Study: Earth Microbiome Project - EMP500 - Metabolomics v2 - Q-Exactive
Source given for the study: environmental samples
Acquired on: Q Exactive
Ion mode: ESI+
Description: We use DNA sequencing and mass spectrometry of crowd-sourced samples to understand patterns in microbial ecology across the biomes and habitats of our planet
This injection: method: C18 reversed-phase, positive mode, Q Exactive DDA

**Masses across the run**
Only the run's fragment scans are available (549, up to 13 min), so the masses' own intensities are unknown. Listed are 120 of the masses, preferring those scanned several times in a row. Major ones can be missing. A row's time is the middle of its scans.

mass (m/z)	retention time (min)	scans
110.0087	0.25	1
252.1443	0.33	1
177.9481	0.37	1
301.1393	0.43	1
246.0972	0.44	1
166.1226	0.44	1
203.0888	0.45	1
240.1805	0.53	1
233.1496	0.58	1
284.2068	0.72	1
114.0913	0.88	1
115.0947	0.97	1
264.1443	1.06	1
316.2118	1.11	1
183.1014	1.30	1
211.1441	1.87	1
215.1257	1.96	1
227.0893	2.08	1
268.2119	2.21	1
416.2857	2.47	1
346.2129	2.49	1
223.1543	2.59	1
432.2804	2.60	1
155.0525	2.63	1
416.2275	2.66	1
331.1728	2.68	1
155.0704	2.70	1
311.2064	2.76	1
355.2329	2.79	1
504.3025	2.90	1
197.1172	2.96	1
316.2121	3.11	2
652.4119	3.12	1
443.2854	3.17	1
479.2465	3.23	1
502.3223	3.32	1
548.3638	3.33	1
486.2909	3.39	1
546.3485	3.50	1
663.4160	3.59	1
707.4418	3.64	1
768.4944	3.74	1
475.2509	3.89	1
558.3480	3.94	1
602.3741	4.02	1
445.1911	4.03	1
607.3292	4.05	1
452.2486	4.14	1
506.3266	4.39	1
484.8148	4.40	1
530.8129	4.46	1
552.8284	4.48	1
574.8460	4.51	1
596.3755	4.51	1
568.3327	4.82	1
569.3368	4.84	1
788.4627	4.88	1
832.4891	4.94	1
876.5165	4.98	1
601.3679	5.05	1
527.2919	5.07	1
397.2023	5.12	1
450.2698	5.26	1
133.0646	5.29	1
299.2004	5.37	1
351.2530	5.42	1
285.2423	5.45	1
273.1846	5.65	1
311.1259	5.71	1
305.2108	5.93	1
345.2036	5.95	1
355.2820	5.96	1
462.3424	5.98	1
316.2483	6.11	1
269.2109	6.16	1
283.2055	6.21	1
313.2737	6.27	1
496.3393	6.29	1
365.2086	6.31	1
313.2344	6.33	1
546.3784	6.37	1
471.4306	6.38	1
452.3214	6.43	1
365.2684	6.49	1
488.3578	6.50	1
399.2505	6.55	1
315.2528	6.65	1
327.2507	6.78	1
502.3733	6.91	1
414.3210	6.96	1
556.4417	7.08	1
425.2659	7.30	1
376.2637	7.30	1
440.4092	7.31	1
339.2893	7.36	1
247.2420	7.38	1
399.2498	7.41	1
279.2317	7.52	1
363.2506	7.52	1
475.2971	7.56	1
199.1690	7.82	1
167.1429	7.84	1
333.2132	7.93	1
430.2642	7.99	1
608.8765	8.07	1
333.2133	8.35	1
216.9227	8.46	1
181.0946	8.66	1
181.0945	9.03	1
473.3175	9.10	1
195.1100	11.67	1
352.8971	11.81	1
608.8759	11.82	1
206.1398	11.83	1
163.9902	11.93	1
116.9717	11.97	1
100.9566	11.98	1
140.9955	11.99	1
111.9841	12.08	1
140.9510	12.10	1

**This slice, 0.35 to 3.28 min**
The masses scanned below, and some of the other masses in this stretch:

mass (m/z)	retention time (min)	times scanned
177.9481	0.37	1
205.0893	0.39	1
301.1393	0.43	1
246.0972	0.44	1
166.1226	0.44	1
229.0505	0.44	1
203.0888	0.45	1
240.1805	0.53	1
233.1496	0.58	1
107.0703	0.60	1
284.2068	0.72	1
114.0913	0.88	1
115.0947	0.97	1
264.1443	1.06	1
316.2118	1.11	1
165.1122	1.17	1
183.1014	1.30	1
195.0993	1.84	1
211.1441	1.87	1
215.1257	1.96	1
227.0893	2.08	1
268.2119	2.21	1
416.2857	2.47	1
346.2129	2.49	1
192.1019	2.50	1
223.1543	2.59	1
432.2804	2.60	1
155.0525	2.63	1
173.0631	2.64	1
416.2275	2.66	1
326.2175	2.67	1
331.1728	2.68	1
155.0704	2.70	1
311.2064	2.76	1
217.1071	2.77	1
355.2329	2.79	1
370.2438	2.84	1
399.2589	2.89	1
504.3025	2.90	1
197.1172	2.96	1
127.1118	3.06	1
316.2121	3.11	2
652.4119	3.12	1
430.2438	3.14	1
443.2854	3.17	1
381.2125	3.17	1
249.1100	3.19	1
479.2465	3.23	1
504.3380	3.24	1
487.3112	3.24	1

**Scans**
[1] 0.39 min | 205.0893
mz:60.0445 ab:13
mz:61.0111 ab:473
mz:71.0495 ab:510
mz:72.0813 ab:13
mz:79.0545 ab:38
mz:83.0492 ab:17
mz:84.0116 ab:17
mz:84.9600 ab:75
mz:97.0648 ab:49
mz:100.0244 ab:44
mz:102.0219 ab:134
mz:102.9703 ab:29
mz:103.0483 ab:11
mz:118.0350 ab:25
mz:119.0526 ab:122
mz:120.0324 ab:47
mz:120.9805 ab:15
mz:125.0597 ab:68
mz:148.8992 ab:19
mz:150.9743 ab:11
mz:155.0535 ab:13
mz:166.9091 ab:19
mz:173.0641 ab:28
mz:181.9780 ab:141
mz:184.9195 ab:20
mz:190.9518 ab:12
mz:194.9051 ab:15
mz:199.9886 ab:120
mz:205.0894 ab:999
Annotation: By mass alone: 97.0648 C6H9O+, 71.0495 C4H7O+. Tentative formulas, best first: C9H17O3S+, score 0.47. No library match.

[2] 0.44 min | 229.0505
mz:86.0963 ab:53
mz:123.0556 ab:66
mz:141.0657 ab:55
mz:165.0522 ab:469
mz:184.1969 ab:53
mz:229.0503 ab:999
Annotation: By mass alone: 123.0556 C6H7N2O+. No confident formula. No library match.

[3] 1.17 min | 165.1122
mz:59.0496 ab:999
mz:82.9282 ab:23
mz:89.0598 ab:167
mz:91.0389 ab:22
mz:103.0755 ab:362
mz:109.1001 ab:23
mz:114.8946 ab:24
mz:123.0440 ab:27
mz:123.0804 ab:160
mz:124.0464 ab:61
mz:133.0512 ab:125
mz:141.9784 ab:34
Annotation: Likely Triethylene glycol monomethyl ether, COCCOCCOCCO (C7H16O4, [M+H]+). Estimated probability 0.73. Likely class: Organooxygen compounds.
Assigned peaks: m/z 103.0755 C5H11O2+ (piece *CCOCCOC) | m/z 89.0598 C4H9O2+ loss of C3H8O2 | m/z 59.0496 C3H7O+ loss of C4H10O3
Possible structures for C7H16O4 [M+H]+ (probability): Triethylene glycol monomethyl ether, COCCOCCOCCO, p=73% | none of these, p=27%

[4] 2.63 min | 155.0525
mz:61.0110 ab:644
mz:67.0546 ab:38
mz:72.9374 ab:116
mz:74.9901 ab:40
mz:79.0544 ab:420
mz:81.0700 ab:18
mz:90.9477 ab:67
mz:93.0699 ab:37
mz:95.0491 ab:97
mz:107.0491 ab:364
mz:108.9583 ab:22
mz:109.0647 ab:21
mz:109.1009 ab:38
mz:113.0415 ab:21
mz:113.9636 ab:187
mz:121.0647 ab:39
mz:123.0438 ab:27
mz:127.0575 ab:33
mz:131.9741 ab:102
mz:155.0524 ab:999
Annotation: Ion C8H11OS+, likely [M+H]+ of C8H10OS; structure open. Estimated probability 0.99.
Assigned peaks: m/z 155.0524 precursor | m/z 127.0575 C7H11S+ loss of CO | m/z 121.0647 C8H9O+ loss of H2S | m/z 107.0491 C7H7O+ loss of CH4S | m/z 95.0491 C6H7O+ loss of C2H4S | m/z 93.0699 C7H9+ loss of CH2OS | m/z 79.0544 C6H7+ loss of C2H4OS | m/z 74.9901 C2H3OS+ loss of C6H8 | m/z 67.0546 C5H7+ loss of C3H4OS | m/z 61.0110 C2H5S+ loss of C6H6O

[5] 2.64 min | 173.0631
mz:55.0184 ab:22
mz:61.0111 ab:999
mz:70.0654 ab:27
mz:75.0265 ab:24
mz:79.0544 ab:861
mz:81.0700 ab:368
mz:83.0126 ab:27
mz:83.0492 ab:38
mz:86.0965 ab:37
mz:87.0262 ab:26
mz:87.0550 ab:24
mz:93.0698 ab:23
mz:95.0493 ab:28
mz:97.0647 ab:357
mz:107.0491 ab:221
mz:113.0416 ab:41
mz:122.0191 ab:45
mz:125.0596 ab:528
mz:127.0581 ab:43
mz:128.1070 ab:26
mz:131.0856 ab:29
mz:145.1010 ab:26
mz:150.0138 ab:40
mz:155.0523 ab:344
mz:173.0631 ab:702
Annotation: Ion formula C8H13O2S+; adduct and structure open. Estimated probability 0.99.
Assigned peaks: m/z 173.0631 precursor | m/z 155.0523 C8H11OS+ loss of H2O | m/z 127.0581 C7H11S+ loss of CH2O2 | m/z 125.0596 C7H9O2+ loss of CH4S | m/z 113.0416 C6H9S+ loss of C2H4O2 | m/z 107.0491 C7H7O+ | m/z 97.0647 C6H9O+ loss of C2H4OS | m/z 81.0700 C6H9+ loss of C2H4O2S | m/z 79.0544 C6H7+ loss of C2H6O2S | m/z 61.0111 C2H5S+ loss of C6H8O2

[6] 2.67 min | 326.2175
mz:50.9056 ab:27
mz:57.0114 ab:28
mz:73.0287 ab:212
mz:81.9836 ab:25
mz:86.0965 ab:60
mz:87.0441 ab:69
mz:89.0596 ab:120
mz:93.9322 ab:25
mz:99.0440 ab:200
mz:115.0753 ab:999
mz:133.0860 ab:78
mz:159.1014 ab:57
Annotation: Ion C14H32NO7+, likely [M+NH4]+ of C14H28O7; structure open. Estimated probability 0.96.
Assigned peaks: m/z 159.1014 C8H15O3+ | m/z 133.0860 C6H13O3+ loss of C8H19NO4 | m/z 115.0753 C6H11O2+ | m/z 99.0440 C5H7O2+ | m/z 89.0596 C4H9O2+ | m/z 87.0441 C4H7O2+ | m/z 73.0287 C3H5O2+
Possible structures for C14H28O7 [M+NH4]+ (probability): CC(=O)CCOCCOCCOCCOCCOCCO, p=41% | C=COCCOCCOCCOCCOCCOCCO, p=26% | CCCC(=O)OCCOCCOCCOCCOCCO, p=3% | none of these, p=30%

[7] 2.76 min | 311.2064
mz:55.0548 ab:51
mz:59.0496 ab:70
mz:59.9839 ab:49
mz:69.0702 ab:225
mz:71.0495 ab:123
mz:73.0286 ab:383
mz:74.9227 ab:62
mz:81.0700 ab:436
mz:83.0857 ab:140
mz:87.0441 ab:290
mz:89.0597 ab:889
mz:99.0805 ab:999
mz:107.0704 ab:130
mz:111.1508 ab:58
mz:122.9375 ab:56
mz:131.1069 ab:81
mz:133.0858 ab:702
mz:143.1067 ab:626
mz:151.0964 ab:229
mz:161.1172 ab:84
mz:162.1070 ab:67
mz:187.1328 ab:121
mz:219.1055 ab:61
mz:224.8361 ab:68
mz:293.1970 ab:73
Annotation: Ion C14H31O7+, likely [M+H]+ of C14H30O7; structure open. Estimated probability 0.99. Likely class: Organooxygen compounds.
Assigned peaks: m/z 161.1172 C8H17O3+ loss of C6H14O4 | m/z 151.0964 C6H15O4+ loss of C8H16O3 | m/z 143.1067 C8H15O2+ | m/z 133.0858 C6H13O3+ loss of C8H18O4 | m/z 131.1069 C7H15O2+ loss of C7H16O5 | m/z 107.0704 C4H11O3+ | m/z 99.0805 C6H11O+ | m/z 89.0597 C4H9O2+ | m/z 87.0441 C4H7O2+ | m/z 83.0857 C6H11+ | m/z 81.0700 C6H9+ | m/z 73.0286 C3H5O2+ | m/z 71.0495 C4H7O+ | m/z 69.0702 C5H9+ | m/z 59.0496 C3H7O+ | m/z 55.0548 C4H7+
Possible structures for C14H30O7 [M+H]+ (probability): CCC(CO)(COCCO)COCCOCCOCCO (in silico), p=16% | CCC(CO)(CO)COCCOCCOCCOCCO, p=7% | none of these, p=77%

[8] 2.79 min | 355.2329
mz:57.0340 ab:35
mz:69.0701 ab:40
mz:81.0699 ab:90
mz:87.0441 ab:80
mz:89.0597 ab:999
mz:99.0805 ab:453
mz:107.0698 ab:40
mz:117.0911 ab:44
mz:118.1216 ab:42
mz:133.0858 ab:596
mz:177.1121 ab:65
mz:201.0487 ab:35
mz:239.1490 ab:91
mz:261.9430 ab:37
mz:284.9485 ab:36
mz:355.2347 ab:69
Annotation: Ion C16H35O8+, likely [M+H]+ of C16H34O8; structure open. Estimated probability 0.95. Likely class: Organooxygen compounds.
Assigned peaks: m/z 355.2347 precursor | m/z 239.1490 C10H23O6+ loss of C6H12O2 | m/z 177.1121 C8H17O4+ loss of C8H18O4 | m/z 133.0858 C6H13O3+ | m/z 117.0911 C6H13O2+ | m/z 99.0805 C6H11O+ | m/z 89.0597 C4H9O2+ | m/z 87.0441 C4H7O2+ | m/z 81.0699 C6H9+ | m/z 69.0701 C5H9+
Possible structures for C16H34O8 [M+H]+ (probability): CCC(CO)(COCCOCCO)COCCOCCOCCO (in silico), p=15% | none of these, p=85%

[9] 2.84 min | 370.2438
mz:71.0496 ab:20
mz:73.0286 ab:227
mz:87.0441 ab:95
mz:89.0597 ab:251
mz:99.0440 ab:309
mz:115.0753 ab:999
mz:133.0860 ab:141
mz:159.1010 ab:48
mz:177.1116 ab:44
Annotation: Ion C16H36NO8+, likely [M+NH4]+ of C16H32O8; structure open. Estimated probability 0.97.
Assigned peaks: m/z 177.1116 C8H17O4+ loss of C8H19NO4 | m/z 159.1010 C8H15O3+ | m/z 133.0860 C6H13O3+ | m/z 115.0753 C6H11O2+ | m/z 99.0440 C5H7O2+ | m/z 89.0597 C4H9O2+ | m/z 87.0441 C4H7O2+ | m/z 73.0286 C3H5O2+

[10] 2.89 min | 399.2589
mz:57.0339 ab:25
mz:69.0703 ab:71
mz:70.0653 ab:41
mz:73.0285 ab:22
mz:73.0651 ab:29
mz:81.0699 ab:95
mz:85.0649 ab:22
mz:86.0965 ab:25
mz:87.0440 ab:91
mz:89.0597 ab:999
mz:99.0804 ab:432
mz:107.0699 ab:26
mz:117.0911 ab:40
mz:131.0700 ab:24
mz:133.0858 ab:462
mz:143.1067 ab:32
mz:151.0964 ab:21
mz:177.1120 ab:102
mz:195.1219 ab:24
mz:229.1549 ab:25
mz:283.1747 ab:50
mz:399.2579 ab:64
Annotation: Ion C18H39O9+, likely [M+H]+ of C18H38O9; structure open. Estimated probability 0.97. Likely class: Organooxygen compounds.
Assigned peaks: m/z 399.2579 precursor | m/z 283.1747 C12H27O7+ loss of C6H12O2 | m/z 177.1120 C8H17O4+ | m/z 133.0858 C6H13O3+ | m/z 99.0804 C6H11O+ | m/z 89.0597 C4H9O2+ | m/z 87.0440 C4H7O2+ | m/z 81.0699 C6H9+ | m/z 69.0703 C5H9+
Possible structures for C18H38O9 [M+H]+ (probability): CCC(CO)(COCCOCCOCCO)COCCOCCOCCO (in silico), p=8% | CCC(COCCOCCO)(COCCOCCO)COCCOCCO, p=5% | none of these, p=87%

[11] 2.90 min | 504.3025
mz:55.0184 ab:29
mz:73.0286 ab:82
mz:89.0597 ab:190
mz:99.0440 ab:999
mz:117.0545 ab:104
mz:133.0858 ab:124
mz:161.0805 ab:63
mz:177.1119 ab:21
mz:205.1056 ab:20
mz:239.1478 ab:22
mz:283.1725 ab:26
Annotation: Ion C21H46NO12+, likely [M+NH4]+ of C21H42O12; structure open. Estimated probability 0.94.
Assigned peaks: m/z 161.0805 C7H13O4+ | m/z 133.0858 C6H13O3+ | m/z 117.0545 C5H9O3+ | m/z 99.0440 C5H7O2+ | m/z 89.0597 C4H9O2+ | m/z 73.0286 C3H5O2+
Possible structures for C21H42O12 [M+NH4]+ (probability): O=C(O)CCOCCOCCOCCOCCOCCOCCOCCOCCOCCO, p=26% | O=C(CCOCCOCCOCCOCCOCCOCCOCCOCCO)OCCO (in silico), p=7% | none of these, p=67%

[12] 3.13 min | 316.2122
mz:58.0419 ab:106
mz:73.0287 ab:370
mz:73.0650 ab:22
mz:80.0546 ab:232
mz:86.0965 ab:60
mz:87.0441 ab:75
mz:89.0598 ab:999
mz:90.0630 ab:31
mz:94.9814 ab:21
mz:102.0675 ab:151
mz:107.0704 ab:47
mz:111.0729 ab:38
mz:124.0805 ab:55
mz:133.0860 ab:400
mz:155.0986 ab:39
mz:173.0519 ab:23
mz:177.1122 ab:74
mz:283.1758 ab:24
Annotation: Best ion formula, uncertain: C16H30NO5+. Estimated probability 0.58.
Assigned peaks: m/z 177.1122 C8H17O4+ loss of C8H13NO | m/z 133.0860 C6H13O3+ loss of C10H17NO2 | m/z 107.0704 C4H11O3+ | m/z 89.0598 C4H9O2+ | m/z 87.0441 C4H7O2+ | m/z 73.0287 C3H5O2+

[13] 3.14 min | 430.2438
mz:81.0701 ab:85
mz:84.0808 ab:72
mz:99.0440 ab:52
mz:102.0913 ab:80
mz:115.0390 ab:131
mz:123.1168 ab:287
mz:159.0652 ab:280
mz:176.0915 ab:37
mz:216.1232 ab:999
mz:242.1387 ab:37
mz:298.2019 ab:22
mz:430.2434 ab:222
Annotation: Likely COC(=O)CCC(=O)OCCN1C(C)(C)CC(OC(=O)CCC(=O)OC)CC1(C)C (C21H35NO8, [M+H]+). Estimated probability 0.78. Likely class: Carboxylic acids and derivatives.
Assigned peaks: m/z 430.2434 precursor | m/z 216.1232 C10H18NO4+ | m/z 159.0652 C7H11O4+ (piece *CCOC(=O)CCC(=O)OC) | m/z 123.1168 C9H15+ | m/z 115.0390 C5H7O3+ (piece *C(=O)CCC(=O)OC) | m/z 102.0913 C5H12NO+ | m/z 99.0440 C5H7O2+ | m/z 84.0808 C5H10N+ tetrahydropyridinium (piperidine type) | m/z 81.0701 C6H9+
Possible structures for C21H35NO8 [M+H]+ (probability): COC(=O)CCC(=O)OCCN1C(C)(C)CC(OC(=O)CCC(=O)OC)CC1(C)C, p=78% | none of these, p=22%

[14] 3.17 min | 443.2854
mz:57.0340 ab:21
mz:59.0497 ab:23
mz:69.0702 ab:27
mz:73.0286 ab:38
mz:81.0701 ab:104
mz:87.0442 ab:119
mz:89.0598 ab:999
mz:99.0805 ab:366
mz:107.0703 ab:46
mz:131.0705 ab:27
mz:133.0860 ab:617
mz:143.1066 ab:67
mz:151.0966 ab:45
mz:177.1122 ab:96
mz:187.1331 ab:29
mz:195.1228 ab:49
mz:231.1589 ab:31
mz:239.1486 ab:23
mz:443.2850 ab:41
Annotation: Ion C20H43O10+, likely [M+H]+ of C20H42O10; structure open. Estimated probability 0.97. Likely class: Organooxygen compounds.
Assigned peaks: m/z 443.2850 precursor | m/z 195.1228 C8H19O5+ | m/z 177.1122 C8H17O4+ | m/z 151.0966 C6H15O4+ | m/z 143.1066 C8H15O2+ | m/z 133.0860 C6H13O3+ | m/z 107.0703 C4H11O3+ | m/z 99.0805 C6H11O+ | m/z 89.0598 C4H9O2+ | m/z 87.0442 C4H7O2+ | m/z 81.0701 C6H9+
Possible structures for C20H42O10 [M+H]+ (probability): CCC(CO)(COCCOCCOCCO)COCCOCCOCCOCCO (in silico), p=8% | CCC(COCCOCCO)(COCCOCCO)COCCOCCOCCO, p=7% | CCC(O)COCCOCCOCCOCCOCCOCCOCCOCCO, p=4% | OCCOCCOCCOCCOCCCCC(O)COCCOCCOCCO (in silico), p=3% | none of these, p=78%

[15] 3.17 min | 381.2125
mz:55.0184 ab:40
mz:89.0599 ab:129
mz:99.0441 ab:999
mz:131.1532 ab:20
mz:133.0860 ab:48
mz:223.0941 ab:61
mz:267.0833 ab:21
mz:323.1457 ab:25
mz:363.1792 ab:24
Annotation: By mass alone: 99.0441 C5H7O2+, 89.0599 C4H9O2+. Tentative formulas, best first: C17H33O9+, score 0.47. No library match.

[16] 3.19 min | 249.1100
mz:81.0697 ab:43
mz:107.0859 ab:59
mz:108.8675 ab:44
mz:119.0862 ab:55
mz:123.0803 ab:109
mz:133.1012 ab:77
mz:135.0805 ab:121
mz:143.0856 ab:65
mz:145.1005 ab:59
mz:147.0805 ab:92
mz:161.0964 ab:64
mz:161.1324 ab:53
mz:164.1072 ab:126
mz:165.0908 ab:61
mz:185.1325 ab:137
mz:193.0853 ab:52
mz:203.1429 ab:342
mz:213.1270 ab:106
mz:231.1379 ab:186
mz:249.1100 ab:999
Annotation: Best ion formula, uncertain: C12H18NaO4+. This scan alone may not settle the call.

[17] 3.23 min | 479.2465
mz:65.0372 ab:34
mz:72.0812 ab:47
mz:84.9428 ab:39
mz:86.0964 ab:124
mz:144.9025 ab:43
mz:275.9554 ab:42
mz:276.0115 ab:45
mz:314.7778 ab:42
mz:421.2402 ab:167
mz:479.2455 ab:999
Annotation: By mass alone: 86.0964 C5H12N+, 72.0812 C4H10N+. No confident formula. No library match.

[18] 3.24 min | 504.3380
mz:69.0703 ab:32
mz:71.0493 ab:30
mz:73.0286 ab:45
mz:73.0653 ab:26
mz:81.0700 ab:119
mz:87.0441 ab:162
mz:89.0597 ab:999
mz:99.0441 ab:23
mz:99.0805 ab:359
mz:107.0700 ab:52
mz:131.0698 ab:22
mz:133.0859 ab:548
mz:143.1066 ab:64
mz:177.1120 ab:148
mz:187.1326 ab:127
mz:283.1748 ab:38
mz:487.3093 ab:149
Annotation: Ion C22H50NO11+, likely [M+NH4]+ of C22H46O11; structure open. Estimated probability 0.98.
Assigned peaks: m/z 187.1326 C10H19O3+ | m/z 177.1120 C8H17O4+ | m/z 143.1066 C8H15O2+ | m/z 133.0859 C6H13O3+ | m/z 107.0700 C4H11O3+ | m/z 99.0805 C6H11O+ | m/z 89.0597 C4H9O2+ | m/z 87.0441 C4H7O2+ | m/z 81.0700 C6H9+ | m/z 73.0286 C3H5O2+

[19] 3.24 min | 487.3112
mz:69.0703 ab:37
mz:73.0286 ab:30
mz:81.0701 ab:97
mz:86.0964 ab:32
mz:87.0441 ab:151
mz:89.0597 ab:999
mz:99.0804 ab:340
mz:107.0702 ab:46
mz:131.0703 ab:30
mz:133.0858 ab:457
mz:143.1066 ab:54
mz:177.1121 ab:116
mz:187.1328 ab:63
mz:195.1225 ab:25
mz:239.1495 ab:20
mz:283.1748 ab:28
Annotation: Comes out with scan 18, and together they fit one molecule, C22H46O11, as [M+NH4]+ there and [M+H]+ here. That would make the ion C22H47O11+.
Assigned peaks: m/z 187.1328 C10H19O3+ | m/z 177.1121 C8H17O4+ | m/z 143.1066 C8H15O2+ | m/z 133.0858 C6H13O3+ | m/z 107.0702 C4H11O3+ | m/z 99.0804 C6H11O+ | m/z 89.0597 C4H9O2+ | m/z 87.0441 C4H7O2+ | m/z 81.0701 C6H9+

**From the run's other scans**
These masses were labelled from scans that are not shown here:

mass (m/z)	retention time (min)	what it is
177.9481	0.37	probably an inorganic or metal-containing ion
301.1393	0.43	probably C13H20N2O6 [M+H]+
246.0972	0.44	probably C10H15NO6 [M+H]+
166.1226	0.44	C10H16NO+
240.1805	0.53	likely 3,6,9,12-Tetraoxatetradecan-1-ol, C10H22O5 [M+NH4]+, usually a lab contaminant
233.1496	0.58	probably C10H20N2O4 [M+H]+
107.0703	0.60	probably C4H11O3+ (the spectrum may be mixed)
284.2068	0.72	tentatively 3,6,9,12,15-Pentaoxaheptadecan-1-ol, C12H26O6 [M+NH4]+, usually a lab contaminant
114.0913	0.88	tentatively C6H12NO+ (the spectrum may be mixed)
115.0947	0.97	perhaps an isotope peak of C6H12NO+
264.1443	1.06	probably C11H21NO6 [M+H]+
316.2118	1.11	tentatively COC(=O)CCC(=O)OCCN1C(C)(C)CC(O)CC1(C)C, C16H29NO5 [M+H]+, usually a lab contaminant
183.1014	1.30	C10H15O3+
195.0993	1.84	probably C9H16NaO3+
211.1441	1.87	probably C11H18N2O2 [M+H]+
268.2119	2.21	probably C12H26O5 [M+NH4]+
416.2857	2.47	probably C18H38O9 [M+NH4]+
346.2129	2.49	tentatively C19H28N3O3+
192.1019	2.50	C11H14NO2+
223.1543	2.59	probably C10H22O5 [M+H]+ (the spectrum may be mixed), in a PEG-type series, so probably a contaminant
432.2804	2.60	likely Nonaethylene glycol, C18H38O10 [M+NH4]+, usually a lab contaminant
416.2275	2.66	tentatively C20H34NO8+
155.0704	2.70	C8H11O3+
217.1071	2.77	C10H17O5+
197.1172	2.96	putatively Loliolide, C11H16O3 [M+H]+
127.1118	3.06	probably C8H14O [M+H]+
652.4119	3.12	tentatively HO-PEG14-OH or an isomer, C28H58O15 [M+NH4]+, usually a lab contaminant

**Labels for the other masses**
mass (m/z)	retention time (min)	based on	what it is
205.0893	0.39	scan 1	unlabelled
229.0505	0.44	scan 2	unlabelled
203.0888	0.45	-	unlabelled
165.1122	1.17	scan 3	likely Triethylene glycol monomethyl ether, C7H16O4 [M+H]+, usually a lab contaminant
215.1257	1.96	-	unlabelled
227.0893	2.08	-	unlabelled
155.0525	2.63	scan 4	probably C8H10OS [M+H]+
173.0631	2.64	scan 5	C8H13O2S+
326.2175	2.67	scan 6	probably C14H28O7 [M+NH4]+, in a PEG-type series, so probably a contaminant
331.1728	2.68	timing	probably [M+Na]+ of the molecule that gives 326.2175 (C14H28O7), in a PEG-type series, so probably a contaminant
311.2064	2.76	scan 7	probably C14H30O7 [M+H]+, in a PEG-type series, so probably a contaminant
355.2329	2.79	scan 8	probably C16H34O8 [M+H]+, in a PEG-type series, so probably a contaminant
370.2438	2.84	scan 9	probably C16H32O8 [M+NH4]+, in a PEG-type series, so probably a contaminant
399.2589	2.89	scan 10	probably C18H38O9 [M+H]+, in a PEG-type series, so probably a contaminant
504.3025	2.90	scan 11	probably C21H42O12 [M+NH4]+
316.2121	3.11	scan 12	tentatively C16H30NO5+
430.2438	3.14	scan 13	likely COC(=O)CCC(=O)OCCN1C(C)(C)CC(OC(=O)CCC(=O)OC)CC1(C)C, C21H35NO8 [M+H]+, usually a lab contaminant
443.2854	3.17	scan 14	probably C20H42O10 [M+H]+, in a PEG-type series, so probably a contaminant
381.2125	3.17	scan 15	unlabelled
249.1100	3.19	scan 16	tentatively C12H18NaO4+
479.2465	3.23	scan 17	unlabelled
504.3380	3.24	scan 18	probably C22H46O11 [M+NH4]+, in a PEG-type series, so probably a contaminant
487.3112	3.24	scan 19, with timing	probably [M+H]+ of the molecule that gives 504.3380 (C22H46O11), in a PEG-type series, so probably a contaminant

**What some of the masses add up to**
- At 2.67 min, 2 masses probably come from one molecule, C14H28O7, in a PEG-type series, so probably a contaminant: 326.2175 [M+NH4]+ and 331.1728 [M+Na]+.
- At 3.24 min, 2 masses probably come from one molecule, C22H46O11, in a PEG-type series, so probably a contaminant: 504.3380 [M+NH4]+ and 487.3112 [M+H]+.